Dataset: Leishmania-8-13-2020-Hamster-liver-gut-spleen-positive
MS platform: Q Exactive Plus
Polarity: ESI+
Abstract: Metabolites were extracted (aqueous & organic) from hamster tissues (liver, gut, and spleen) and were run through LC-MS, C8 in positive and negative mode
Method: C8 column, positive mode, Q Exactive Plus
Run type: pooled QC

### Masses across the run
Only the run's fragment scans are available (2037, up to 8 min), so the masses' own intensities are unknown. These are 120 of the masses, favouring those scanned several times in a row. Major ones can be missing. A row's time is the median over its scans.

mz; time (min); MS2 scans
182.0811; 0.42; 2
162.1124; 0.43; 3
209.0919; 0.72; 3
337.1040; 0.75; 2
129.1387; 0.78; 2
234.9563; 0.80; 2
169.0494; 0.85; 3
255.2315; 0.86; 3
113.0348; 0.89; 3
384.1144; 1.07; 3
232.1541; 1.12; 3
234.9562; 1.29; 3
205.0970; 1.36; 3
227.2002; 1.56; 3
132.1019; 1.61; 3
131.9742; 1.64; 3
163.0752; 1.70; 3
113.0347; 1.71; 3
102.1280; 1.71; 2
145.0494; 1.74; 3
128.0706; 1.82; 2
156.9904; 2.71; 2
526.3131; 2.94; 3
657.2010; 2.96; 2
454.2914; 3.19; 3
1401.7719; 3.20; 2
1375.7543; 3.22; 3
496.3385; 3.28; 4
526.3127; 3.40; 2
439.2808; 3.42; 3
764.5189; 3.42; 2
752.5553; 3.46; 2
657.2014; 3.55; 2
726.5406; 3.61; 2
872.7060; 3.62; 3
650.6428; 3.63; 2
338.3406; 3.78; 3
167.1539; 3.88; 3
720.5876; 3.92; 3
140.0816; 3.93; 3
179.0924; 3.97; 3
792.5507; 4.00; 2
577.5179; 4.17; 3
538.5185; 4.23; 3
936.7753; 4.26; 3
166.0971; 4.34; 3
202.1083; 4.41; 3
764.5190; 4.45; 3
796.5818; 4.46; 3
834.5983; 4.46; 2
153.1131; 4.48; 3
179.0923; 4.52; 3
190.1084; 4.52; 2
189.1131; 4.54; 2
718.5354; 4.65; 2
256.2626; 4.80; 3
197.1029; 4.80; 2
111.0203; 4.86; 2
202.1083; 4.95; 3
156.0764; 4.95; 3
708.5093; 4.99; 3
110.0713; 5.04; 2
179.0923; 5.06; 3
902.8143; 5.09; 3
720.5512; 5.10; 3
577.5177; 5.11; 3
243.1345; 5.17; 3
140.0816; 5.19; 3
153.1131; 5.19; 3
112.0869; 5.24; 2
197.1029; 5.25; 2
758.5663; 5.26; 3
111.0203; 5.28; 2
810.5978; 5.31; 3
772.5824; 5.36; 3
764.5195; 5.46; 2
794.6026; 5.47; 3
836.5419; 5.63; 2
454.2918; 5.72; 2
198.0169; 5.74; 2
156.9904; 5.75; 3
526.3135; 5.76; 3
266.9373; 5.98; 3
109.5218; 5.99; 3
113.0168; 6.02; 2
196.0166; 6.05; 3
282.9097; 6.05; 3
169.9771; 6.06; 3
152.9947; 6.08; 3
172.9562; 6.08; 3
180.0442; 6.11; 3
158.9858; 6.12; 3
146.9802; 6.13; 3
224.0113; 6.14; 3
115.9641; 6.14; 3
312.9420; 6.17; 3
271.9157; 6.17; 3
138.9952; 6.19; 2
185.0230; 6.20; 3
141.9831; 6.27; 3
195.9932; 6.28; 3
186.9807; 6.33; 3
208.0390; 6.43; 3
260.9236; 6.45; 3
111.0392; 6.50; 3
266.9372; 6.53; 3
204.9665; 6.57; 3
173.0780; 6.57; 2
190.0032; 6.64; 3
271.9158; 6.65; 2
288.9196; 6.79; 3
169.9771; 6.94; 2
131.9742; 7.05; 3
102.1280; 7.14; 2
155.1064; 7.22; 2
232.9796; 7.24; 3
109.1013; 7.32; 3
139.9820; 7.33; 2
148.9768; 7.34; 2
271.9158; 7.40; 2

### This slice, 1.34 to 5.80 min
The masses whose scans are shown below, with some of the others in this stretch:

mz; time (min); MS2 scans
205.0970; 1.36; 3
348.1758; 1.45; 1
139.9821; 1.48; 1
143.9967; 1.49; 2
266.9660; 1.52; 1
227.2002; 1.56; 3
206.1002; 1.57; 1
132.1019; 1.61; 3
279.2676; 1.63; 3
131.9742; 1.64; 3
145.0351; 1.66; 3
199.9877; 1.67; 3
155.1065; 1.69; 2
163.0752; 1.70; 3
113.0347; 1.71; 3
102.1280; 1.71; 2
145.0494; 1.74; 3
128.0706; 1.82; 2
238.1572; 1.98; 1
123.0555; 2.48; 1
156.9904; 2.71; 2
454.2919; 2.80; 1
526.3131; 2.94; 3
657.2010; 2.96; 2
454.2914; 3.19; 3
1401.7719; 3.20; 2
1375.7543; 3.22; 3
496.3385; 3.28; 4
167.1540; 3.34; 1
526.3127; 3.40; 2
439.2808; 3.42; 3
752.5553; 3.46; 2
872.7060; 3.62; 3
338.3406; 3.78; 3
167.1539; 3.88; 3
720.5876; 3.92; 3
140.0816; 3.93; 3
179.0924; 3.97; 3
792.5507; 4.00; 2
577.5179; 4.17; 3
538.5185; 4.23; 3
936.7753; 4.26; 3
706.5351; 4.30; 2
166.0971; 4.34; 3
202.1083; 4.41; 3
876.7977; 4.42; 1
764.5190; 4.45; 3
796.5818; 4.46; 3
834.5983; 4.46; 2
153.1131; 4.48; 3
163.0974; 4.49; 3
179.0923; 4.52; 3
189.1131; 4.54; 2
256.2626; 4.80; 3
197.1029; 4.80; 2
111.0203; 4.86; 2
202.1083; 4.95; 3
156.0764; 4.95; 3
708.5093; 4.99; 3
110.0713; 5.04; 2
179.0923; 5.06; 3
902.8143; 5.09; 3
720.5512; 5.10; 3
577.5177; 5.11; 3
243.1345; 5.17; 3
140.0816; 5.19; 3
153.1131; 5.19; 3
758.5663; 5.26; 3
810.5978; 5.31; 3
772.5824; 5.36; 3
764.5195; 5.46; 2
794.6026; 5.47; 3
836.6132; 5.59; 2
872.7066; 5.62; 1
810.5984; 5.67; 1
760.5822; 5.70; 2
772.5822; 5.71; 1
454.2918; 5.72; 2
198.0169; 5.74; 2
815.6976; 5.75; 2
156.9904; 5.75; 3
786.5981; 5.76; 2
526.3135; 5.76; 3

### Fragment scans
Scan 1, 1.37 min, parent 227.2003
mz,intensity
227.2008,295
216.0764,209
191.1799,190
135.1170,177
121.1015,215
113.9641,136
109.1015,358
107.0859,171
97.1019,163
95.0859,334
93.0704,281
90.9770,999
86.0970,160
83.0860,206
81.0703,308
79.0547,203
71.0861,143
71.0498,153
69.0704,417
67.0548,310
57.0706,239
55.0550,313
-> Mass differences fit 2 H2O to 191.1799. By mass alone: 109.1015 C8H13+, 97.1019 C7H13+, 95.0859 C7H11+, 83.0860 C6H11+, 81.0703 C6H9+, 71.0861 C5H11+, 71.0498 C4H7O+, 69.0704 C5H9+, 67.0548 C5H7+, 57.0706 C4H9+, 55.0550 C4H7+.

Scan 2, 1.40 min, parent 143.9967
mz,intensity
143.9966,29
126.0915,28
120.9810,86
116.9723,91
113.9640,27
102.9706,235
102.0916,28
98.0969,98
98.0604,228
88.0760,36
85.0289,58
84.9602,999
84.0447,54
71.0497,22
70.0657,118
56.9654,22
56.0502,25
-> Likely calcium adduct ion: CaC4H5N2Na+. A better scan would help confirm this. Confidence 0.78.

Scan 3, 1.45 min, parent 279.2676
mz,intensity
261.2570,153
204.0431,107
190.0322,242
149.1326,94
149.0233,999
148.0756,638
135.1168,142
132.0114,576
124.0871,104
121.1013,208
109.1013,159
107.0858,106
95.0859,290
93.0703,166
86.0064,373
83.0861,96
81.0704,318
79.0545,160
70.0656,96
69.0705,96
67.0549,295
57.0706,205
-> Best ion formula, uncertain: C19H35O+. Much of the strong signal is not assigned to this ion.

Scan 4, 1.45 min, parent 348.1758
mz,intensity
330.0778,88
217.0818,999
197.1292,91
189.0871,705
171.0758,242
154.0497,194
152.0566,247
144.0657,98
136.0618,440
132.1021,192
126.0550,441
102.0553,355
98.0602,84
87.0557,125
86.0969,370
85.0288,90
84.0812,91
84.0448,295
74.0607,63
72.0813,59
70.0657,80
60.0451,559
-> [M+H]+ of C14H25N3O7; a weak lead is Ser-Glu-Ile, CCC(C)C(NC(=O)C(CCC(=O)O)NC(=O)C(N)CO)C(=O)O or something close to it. Confidence 0.51.
Chance of each structure for C14H25N3O7 [M+H]+: Ser-Glu-Ile, CCC(C)C(NC(=O)C(CCC(=O)O)NC(=O)C(N)CO)C(=O)O: 0.12 | Ser-Glu-Leu, CC(C)CC(NC(=O)C(CCC(=O)O)NC(=O)C(N)CO)C(=O)O: 0.12 | not listed: 0.76
Peaks: 60.0451 = C2H6NO+ | 70.0657 = C4H8N+ | 72.0813 = C4H10N+ | 74.0607 = C3H8NO+ | 84.0448 = C4H6NO+ | 84.0812 = C5H10N+ | 85.0288 = C4H5O2+ | 86.0969 = C5H12N+ | 87.0557 = C3H7N2O+ | 98.0602 = C5H8NO+ | 102.0553 = C4H8NO2+ | 126.0550 = C6H8NO2+ | 132.1021 = C6H14NO2+ | 136.0618 = C4H10NO4+ | 144.0657 = C6H10NO3+ | 152.0566 = C4H10NO5+ | 154.0497 = C7H8NO3+ | 189.0871 = C7H13N2O4+ | 197.1292 = C10H17N2O2+ | 217.0818 = C8H13N2O5+

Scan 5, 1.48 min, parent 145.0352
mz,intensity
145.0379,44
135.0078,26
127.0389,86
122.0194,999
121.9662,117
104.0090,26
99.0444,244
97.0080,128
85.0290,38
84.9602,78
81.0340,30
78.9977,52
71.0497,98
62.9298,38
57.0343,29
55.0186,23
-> Unassigned.

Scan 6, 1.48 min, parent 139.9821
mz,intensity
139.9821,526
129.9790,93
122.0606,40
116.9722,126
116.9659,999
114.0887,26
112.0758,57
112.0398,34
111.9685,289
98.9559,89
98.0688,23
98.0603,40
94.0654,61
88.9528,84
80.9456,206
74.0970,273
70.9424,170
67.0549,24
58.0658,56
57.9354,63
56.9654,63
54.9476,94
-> Reads as inorganic or metal-containing ion. Confidence 0.80.

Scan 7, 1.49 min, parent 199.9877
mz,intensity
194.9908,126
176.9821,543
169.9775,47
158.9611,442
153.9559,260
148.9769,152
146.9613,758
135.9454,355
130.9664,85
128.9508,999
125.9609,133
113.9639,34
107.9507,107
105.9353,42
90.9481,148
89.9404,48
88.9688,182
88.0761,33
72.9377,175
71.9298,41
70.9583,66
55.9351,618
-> Reads as inorganic or metal-containing ion. Confidence 0.80.

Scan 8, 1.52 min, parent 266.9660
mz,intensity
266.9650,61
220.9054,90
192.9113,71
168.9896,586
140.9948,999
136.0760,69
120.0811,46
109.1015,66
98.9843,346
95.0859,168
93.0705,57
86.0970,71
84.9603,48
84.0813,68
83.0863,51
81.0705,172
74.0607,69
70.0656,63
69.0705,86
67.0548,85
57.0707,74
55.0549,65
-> [M+H]+ of C3H8O10P2; a weak lead is 2,3-Bisphosphoglyceric acid, O=C(O)C(COP(=O)(O)O)OP(=O)(O)O or something close to it. This ion alone may not settle the call. Confidence 0.56.
Peaks: 98.9843 = H4O4P+ | 140.9948 = C2H6O5P+ | 168.9896 = C3H6O6P+ | 266.9650 = C3H9O10P2+ precursor

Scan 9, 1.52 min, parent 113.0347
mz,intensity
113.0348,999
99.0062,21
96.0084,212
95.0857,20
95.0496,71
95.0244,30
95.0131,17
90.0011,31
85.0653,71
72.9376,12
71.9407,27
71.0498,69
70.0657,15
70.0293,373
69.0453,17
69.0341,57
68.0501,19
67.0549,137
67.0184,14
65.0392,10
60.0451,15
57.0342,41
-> Likely Uracil, O=c1cc[nH]c(=O)[nH]1 (C4H4N2O2, [M+H]+). Confidence 0.75.
Chance of each structure for C4H4N2O2 [M+H]+: Uracil, O=c1cc[nH]c(=O)[nH]1: 0.75 | not listed: 0.25
Peaks: 57.0342 = C3H5O+ | 69.0453 = C3H5N2+ | 70.0293 = C3H4NO+ | 95.0244 = C4H3N2O+ | 96.0084 = C4H2NO2+ | 113.0348 = C4H5N2O2+ precursor

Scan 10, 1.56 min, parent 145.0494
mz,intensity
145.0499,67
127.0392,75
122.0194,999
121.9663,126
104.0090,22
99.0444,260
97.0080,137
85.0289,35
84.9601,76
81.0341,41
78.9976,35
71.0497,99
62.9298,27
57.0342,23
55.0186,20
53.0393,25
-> Ion formula C6H9O4+; adduct and structure open. Much of the strong signal is not assigned to this ion.

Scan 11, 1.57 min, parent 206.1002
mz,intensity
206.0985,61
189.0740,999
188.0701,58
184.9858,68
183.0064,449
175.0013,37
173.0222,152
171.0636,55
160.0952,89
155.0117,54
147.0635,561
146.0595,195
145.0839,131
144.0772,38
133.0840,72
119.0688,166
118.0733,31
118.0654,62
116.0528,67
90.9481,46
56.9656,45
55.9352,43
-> Ion formula C11H13N2O2+; adduct and structure open. What was isolated is the M+1 isotope of that ion.

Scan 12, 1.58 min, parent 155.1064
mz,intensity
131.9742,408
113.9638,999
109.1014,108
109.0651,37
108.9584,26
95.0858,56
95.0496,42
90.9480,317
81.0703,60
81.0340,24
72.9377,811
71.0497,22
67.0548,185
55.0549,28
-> Likely formula C9H14O2 ([M+H]+, ion C9H15O2+). Much of the strong signal is not assigned to this ion.

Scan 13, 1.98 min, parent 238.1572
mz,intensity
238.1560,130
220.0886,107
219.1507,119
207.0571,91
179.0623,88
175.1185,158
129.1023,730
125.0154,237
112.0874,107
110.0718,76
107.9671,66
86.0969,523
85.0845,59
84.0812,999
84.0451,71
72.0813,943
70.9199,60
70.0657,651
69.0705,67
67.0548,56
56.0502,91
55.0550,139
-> By mass alone: 86.0969 C5H12N+, 84.0812 C5H10N+, 84.0451 C4H6NO+, 72.0813 C4H10N+, 70.0657 C4H8N+, 69.0705 C5H9+, 67.0548 C5H7+, 56.0502 C3H6N+, 55.0550 C4H7+. Possible markers: 86.0969 (leucine or isoleucine immonium), 84.0812 (lysine or pipecolate immonium), 70.0657 (proline immonium).

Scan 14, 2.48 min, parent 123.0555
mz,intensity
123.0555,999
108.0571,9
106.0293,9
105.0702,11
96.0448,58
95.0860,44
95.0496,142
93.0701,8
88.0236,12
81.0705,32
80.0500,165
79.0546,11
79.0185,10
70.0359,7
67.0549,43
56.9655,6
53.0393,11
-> Tentatively Nicotinamide, NC(=O)c1cccnc1 (C6H6N2O, [M+H]+). Confidence 0.61. Class: Pyridines and derivatives.
Chance of each structure for C6H6N2O [M+H]+: Nicotinamide, NC(=O)c1cccnc1: 0.61 | not listed: 0.39
Peaks: 53.0393 = C4H5+ | 67.0549 = C5H7+ | 79.0185 = C5H3O+ | 80.0500 = C5H6N+ | 96.0448 = C5H6NO+ | 106.0293 = C6H4NO+ | 123.0555 = C6H7N2O+ precursor

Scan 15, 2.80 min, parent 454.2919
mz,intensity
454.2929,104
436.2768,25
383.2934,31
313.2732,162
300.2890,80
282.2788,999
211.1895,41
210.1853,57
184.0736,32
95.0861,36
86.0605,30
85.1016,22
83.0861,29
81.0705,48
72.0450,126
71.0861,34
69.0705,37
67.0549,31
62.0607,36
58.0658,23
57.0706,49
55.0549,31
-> Likely formula C21H44NO7P ([M+H]+, ion C21H45NO7P+). Confidence 0.97. Class: Glycerophospholipids.
Peaks: 57.0706 = C4H9+ | 72.0450 = C3H6NO+ | 81.0705 = C6H9+ | 210.1853 = C13H24NO+ | 282.2788 = C18H36NO+ | 300.2890 = C18H38NO2+ | 313.2732 = C19H37O3+ | 454.2929 = C21H45NO7P+ precursor

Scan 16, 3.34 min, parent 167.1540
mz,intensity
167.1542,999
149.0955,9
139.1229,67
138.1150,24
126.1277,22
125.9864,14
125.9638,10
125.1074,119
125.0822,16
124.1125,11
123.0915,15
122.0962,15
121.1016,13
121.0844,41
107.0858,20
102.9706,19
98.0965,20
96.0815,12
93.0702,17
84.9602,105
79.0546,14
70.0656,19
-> Ion formula C10H19N2+; adduct and structure open. A better scan would help confirm this. Confidence 0.97.
Peaks: 70.0656 = C4H8N+ | 79.0546 = C6H7+ | 93.0702 = C7H9+ | 96.0815 = C6H10N+ | 98.0965 = C6H12N+ | 107.0858 = C8H11+ | 121.1016 = C9H13+ | 122.0962 = C8H12N+ | 123.0915 = C7H11N2+ | 124.1125 = C8H14N+ | 125.1074 = C7H13N2+ | 126.1277 = C8H16N+ | 139.1229 = C8H15N2+ | 167.1542 = C10H19N2+ precursor

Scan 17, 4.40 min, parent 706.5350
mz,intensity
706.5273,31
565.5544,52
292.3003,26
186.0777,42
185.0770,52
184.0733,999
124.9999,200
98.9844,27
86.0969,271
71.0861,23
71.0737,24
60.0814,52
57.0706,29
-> Level 3: PC 30:0 | C38H76NO8P | [M+H]+.
Peaks: 60.0814 = C3H10N+ | 86.0969 = C5H12N+ | 124.9999 = C2H6O4P+ | 184.0733 = C5H15NO4P+ | 565.5544 = C37H73O3+

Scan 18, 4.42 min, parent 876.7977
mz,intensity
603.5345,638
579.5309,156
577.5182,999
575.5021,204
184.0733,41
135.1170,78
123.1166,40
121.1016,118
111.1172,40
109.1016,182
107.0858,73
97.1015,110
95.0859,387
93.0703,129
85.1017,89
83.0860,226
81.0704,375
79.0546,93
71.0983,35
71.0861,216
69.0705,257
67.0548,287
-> Lipid: TG 52:2 (C55H102O6, [M+NH4]+). Sum composition; the individual chains are not resolved.
Peaks: 67.0548 = C5H7+ | 69.0705 = C5H9+ | 71.0861 = C5H11+ | 79.0546 = C6H7+ | 81.0704 = C6H9+ | 83.0860 = C6H11+ | 85.1017 = C6H13+ | 93.0703 = C7H9+ | 95.0859 = C7H11+ | 97.1015 = C7H13+ | 107.0858 = C8H11+ | 109.1016 = C8H13+ | 121.1016 = C9H13+ | 123.1166 = C9H15+ | 135.1170 = C10H15+ | 575.5021 = C37H67O4+ | 577.5182 = C37H69O4+ | 603.5345 = C39H71O4+

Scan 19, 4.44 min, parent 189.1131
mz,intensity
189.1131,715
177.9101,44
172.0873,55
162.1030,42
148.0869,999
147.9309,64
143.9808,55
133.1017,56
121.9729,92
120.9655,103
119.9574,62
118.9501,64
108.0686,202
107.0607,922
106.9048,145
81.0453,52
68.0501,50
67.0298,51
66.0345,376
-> Ion formula C10H13N4+; adduct and structure open. Confidence 1.00.
Peaks: 66.0345 = C4H4N+ | 67.0298 = C3H3N2+ | 68.0501 = C4H6N+ | 81.0453 = C4H5N2+ | 107.0607 = C6H7N2+ | 108.0686 = C6H8N2+• | 148.0869 = C8H10N3+ | 162.1030 = C9H12N3+ | 172.0873 = C10H10N3+ | 189.1131 = C10H13N4+ precursor

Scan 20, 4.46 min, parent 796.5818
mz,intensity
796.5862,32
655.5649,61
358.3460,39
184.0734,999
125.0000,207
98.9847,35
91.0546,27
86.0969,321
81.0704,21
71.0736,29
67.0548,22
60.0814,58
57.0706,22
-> Ion formula C45H83NO8P+; adduct and structure open. Confidence 0.94. Class: Glycerophospholipids.
Peaks: 60.0814 = C3H10N+ | 86.0969 = C5H12N+ | 125.0000 = C2H6O4P+ | 184.0734 = C5H15NO4P+ | 655.5649 = C43H75O4+ | 796.5862 = C45H83NO8P+ precursor

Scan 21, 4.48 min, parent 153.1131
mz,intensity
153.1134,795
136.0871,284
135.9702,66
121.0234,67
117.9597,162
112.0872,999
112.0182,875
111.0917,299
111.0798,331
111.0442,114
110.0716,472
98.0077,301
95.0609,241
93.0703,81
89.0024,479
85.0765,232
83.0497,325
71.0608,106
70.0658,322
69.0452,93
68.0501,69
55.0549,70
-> Ion formula C7H13N4+; adduct and structure open. Confidence 0.94.
Peaks: 55.0549 = C4H7+ | 68.0501 = C4H6N+ | 69.0452 = C3H5N2+ | 70.0658 = C4H8N+ | 71.0608 = C3H7N2+ | 85.0765 = C4H9N2+ | 95.0609 = C5H7N2+ | 110.0716 = C5H8N3+ | 111.0917 = C6H11N2+ | 112.0872 = C5H10N3+ | 136.0871 = C7H10N3+ | 153.1134 = C7H13N4+ precursor

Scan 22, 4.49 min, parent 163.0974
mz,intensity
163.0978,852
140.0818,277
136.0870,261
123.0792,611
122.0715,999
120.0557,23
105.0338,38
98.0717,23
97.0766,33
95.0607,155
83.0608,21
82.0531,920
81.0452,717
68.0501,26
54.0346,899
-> Ion formula C8H11N4+; adduct and structure open. Confidence 1.00.
Peaks: 54.0346 = C3H4N+ | 81.0452 = C4H5N2+ | 95.0607 = C5H7N2+ | 122.0715 = C6H8N3+ | 123.0792 = C6H9N3+• | 136.0870 = C7H10N3+ | 163.0978 = C8H11N4+ precursor

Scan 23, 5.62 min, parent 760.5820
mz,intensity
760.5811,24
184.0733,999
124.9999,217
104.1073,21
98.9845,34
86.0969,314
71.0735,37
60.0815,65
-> Lipid: PC 34:1 (C42H82NO8P, [M+H]+).
Peaks: 60.0815 = C3H10N+ | 86.0969 = C5H12N+ | 124.9999 = C2H6O4P+ | 184.0733 = C5H15NO4P+ | 760.5811 = C42H83NO8P+ precursor

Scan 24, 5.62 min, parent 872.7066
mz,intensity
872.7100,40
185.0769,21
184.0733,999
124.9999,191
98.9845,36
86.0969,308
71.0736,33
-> phosphatidylcholine; PC 42:1; C50H98NO8P; [M+H]+.
Peaks: 86.0969 = C5H12N+ | 124.9999 = C2H6O4P+ | 184.0733 = C5H15NO4P+ | 872.7100 = C50H99NO8P+ precursor

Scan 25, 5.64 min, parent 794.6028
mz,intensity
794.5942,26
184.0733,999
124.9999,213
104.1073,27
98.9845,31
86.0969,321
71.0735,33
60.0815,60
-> Lipid: PC O-38:5 (C46H84NO7P, [M+H]+). Only the total of carbons and double bonds is known.
Peaks: 60.0815 = C3H10N+ | 86.0969 = C5H12N+ | 124.9999 = C2H6O4P+ | 184.0733 = C5H15NO4P+

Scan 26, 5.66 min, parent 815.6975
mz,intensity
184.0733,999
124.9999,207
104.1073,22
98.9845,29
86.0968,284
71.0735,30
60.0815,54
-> Fragments are those of a sphingomyelin. Mass fits SM 42:1;O2, C47H95N2O6P, as [M+H]+.
Peaks: 60.0815 = C3H10N+ | 86.0968 = C5H12N+ | 124.9999 = C2H6O4P+ | 184.0733 = C5H15NO4P+

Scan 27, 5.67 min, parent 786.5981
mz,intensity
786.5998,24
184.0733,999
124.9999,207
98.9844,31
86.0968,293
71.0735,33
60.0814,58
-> [M+H]+ of PC 36:2, C44H84NO8P (rule-based lipid annotation). Only the total of carbons and double bonds is known.
Peaks: 60.0814 = C3H10N+ | 86.0968 = C5H12N+ | 124.9999 = C2H6O4P+ | 184.0733 = C5H15NO4P+ | 786.5998 = C44H85NO8P+ precursor

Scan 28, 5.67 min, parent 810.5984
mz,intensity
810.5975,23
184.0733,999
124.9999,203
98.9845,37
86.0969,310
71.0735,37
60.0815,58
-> Lipid: PC 38:4 (C46H84NO8P, [M+H]+).
Peaks: 60.0815 = C3H10N+ | 86.0969 = C5H12N+ | 124.9999 = C2H6O4P+ | 184.0733 = C5H15NO4P+ | 810.5975 = C46H85NO8P+ precursor

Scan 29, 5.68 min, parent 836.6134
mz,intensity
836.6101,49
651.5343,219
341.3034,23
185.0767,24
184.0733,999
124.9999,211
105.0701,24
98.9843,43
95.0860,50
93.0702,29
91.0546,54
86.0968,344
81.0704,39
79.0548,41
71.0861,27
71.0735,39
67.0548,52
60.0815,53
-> [M+H]+ of PC 40:5, C48H86NO8P (rule-based lipid annotation).
Peaks: 60.0815 = C3H10N+ | 67.0548 = C5H7+ | 79.0548 = C6H7+ | 86.0968 = C5H12N+ | 91.0546 = C7H7+ | 95.0860 = C7H11+ | 98.9843 = H4O4P+ | 124.9999 = C2H6O4P+ | 184.0733 = C5H15NO4P+ | 836.6101 = C48H87NO8P+ precursor

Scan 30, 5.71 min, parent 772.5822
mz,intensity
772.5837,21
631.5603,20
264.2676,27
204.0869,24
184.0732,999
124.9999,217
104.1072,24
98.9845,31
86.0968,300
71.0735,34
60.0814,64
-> Ion formula C43H83NO8P+; adduct and structure open. Confidence 0.99. Class: Glycerophospholipids.
Peaks: 60.0814 = C3H10N+ | 86.0968 = C5H12N+ | 124.9999 = C2H6O4P+ | 184.0732 = C5H15NO4P+ | 772.5837 = C43H83NO8P+ precursor

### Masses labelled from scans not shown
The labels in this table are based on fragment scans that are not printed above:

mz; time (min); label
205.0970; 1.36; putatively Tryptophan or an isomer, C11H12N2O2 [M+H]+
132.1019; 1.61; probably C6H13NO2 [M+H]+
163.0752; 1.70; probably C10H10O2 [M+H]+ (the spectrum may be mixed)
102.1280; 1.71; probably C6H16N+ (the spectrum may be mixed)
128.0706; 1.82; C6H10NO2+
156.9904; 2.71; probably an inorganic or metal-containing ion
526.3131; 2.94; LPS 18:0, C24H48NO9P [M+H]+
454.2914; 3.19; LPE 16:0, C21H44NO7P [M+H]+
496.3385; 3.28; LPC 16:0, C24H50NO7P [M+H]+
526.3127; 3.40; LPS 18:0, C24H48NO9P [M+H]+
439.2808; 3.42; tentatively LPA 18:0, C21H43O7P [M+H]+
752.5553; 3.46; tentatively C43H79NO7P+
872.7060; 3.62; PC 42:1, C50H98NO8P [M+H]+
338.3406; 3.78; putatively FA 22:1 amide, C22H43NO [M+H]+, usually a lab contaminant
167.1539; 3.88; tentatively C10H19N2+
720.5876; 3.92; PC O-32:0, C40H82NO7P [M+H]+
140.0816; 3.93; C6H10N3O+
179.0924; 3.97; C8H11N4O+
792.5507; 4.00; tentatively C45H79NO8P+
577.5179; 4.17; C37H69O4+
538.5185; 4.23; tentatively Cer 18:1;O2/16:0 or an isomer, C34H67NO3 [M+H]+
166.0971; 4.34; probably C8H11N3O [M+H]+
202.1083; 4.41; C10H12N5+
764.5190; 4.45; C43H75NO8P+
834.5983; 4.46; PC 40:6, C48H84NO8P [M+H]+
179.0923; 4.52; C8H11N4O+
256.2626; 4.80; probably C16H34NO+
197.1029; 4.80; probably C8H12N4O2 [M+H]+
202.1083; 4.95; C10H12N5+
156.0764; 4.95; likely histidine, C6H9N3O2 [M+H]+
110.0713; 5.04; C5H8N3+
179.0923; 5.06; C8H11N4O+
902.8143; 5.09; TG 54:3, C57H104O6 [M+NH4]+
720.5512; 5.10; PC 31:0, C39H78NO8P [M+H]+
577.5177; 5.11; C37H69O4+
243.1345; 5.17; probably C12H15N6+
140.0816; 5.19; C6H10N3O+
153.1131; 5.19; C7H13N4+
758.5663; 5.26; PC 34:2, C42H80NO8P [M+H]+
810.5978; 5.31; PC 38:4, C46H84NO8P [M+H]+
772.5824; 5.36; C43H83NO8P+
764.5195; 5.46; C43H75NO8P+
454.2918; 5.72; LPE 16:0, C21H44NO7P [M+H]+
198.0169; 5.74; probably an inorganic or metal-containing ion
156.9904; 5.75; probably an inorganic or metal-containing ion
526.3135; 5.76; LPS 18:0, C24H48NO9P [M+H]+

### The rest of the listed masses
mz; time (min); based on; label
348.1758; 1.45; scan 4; tentatively Ser-Glu-Ile or an isomer, C14H25N3O7 [M+H]+
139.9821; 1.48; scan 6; probably an inorganic or metal-containing ion
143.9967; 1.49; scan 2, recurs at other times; probably a calcium adduct ion (perhaps background, or a peak's tail)
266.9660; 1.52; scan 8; tentatively 2,3-Bisphosphoglyceric acid or an isomer, C3H8O10P2 [M+H]+
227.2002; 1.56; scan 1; unknown
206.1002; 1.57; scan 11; perhaps an isotope peak of C11H13N2O2+
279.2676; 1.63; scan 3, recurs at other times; tentatively C19H35O+ (the spectrum may be mixed) (perhaps background, or a peak's tail)
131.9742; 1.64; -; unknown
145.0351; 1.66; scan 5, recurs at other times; unknown (perhaps background, or a peak's tail)
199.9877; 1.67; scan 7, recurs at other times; probably an inorganic or metal-containing ion (perhaps background, or a peak's tail)
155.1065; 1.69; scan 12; probably C9H14O2 [M+H]+ (the spectrum may be mixed)
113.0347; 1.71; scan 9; likely Uracil, C4H4N2O2 [M+H]+
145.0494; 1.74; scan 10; probably C6H9O4+ (the spectrum may be mixed)
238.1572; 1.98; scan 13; unknown
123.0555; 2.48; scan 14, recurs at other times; tentatively Nicotinamide, C6H6N2O [M+H]+ (perhaps background, or a peak's tail)
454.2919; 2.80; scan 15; probably C21H44NO7P [M+H]+
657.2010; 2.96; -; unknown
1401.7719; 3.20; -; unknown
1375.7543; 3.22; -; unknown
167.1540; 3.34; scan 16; probably C10H19N2+
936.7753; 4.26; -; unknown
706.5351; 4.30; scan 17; PC 30:0, C38H76NO8P [M+H]+
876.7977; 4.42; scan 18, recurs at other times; TG 52:2, C55H102O6 [M+NH4]+ (perhaps background, or a peak's tail)
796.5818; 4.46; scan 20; C45H83NO8P+
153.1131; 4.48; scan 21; C7H13N4+
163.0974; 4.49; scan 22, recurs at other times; C8H11N4+ (perhaps background, or a peak's tail)
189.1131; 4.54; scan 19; C10H13N4+
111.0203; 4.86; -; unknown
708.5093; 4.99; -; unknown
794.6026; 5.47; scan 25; PC O-38:5, C46H84NO7P [M+H]+
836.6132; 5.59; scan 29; PC 40:5, C48H86NO8P [M+H]+
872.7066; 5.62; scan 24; PC 42:1, C50H98NO8P [M+H]+
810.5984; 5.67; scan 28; PC 38:4, C46H84NO8P [M+H]+
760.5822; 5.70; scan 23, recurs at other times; PC 34:1, C42H82NO8P [M+H]+ (perhaps background, or a peak's tail)
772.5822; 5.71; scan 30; C43H83NO8P+
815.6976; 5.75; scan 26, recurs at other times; SM 42:1;O2, C47H95N2O6P [M+H]+ (perhaps background, or a peak's tail)
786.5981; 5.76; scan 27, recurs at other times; PC 36:2, C44H84NO8P [M+H]+ (perhaps background, or a peak's tail)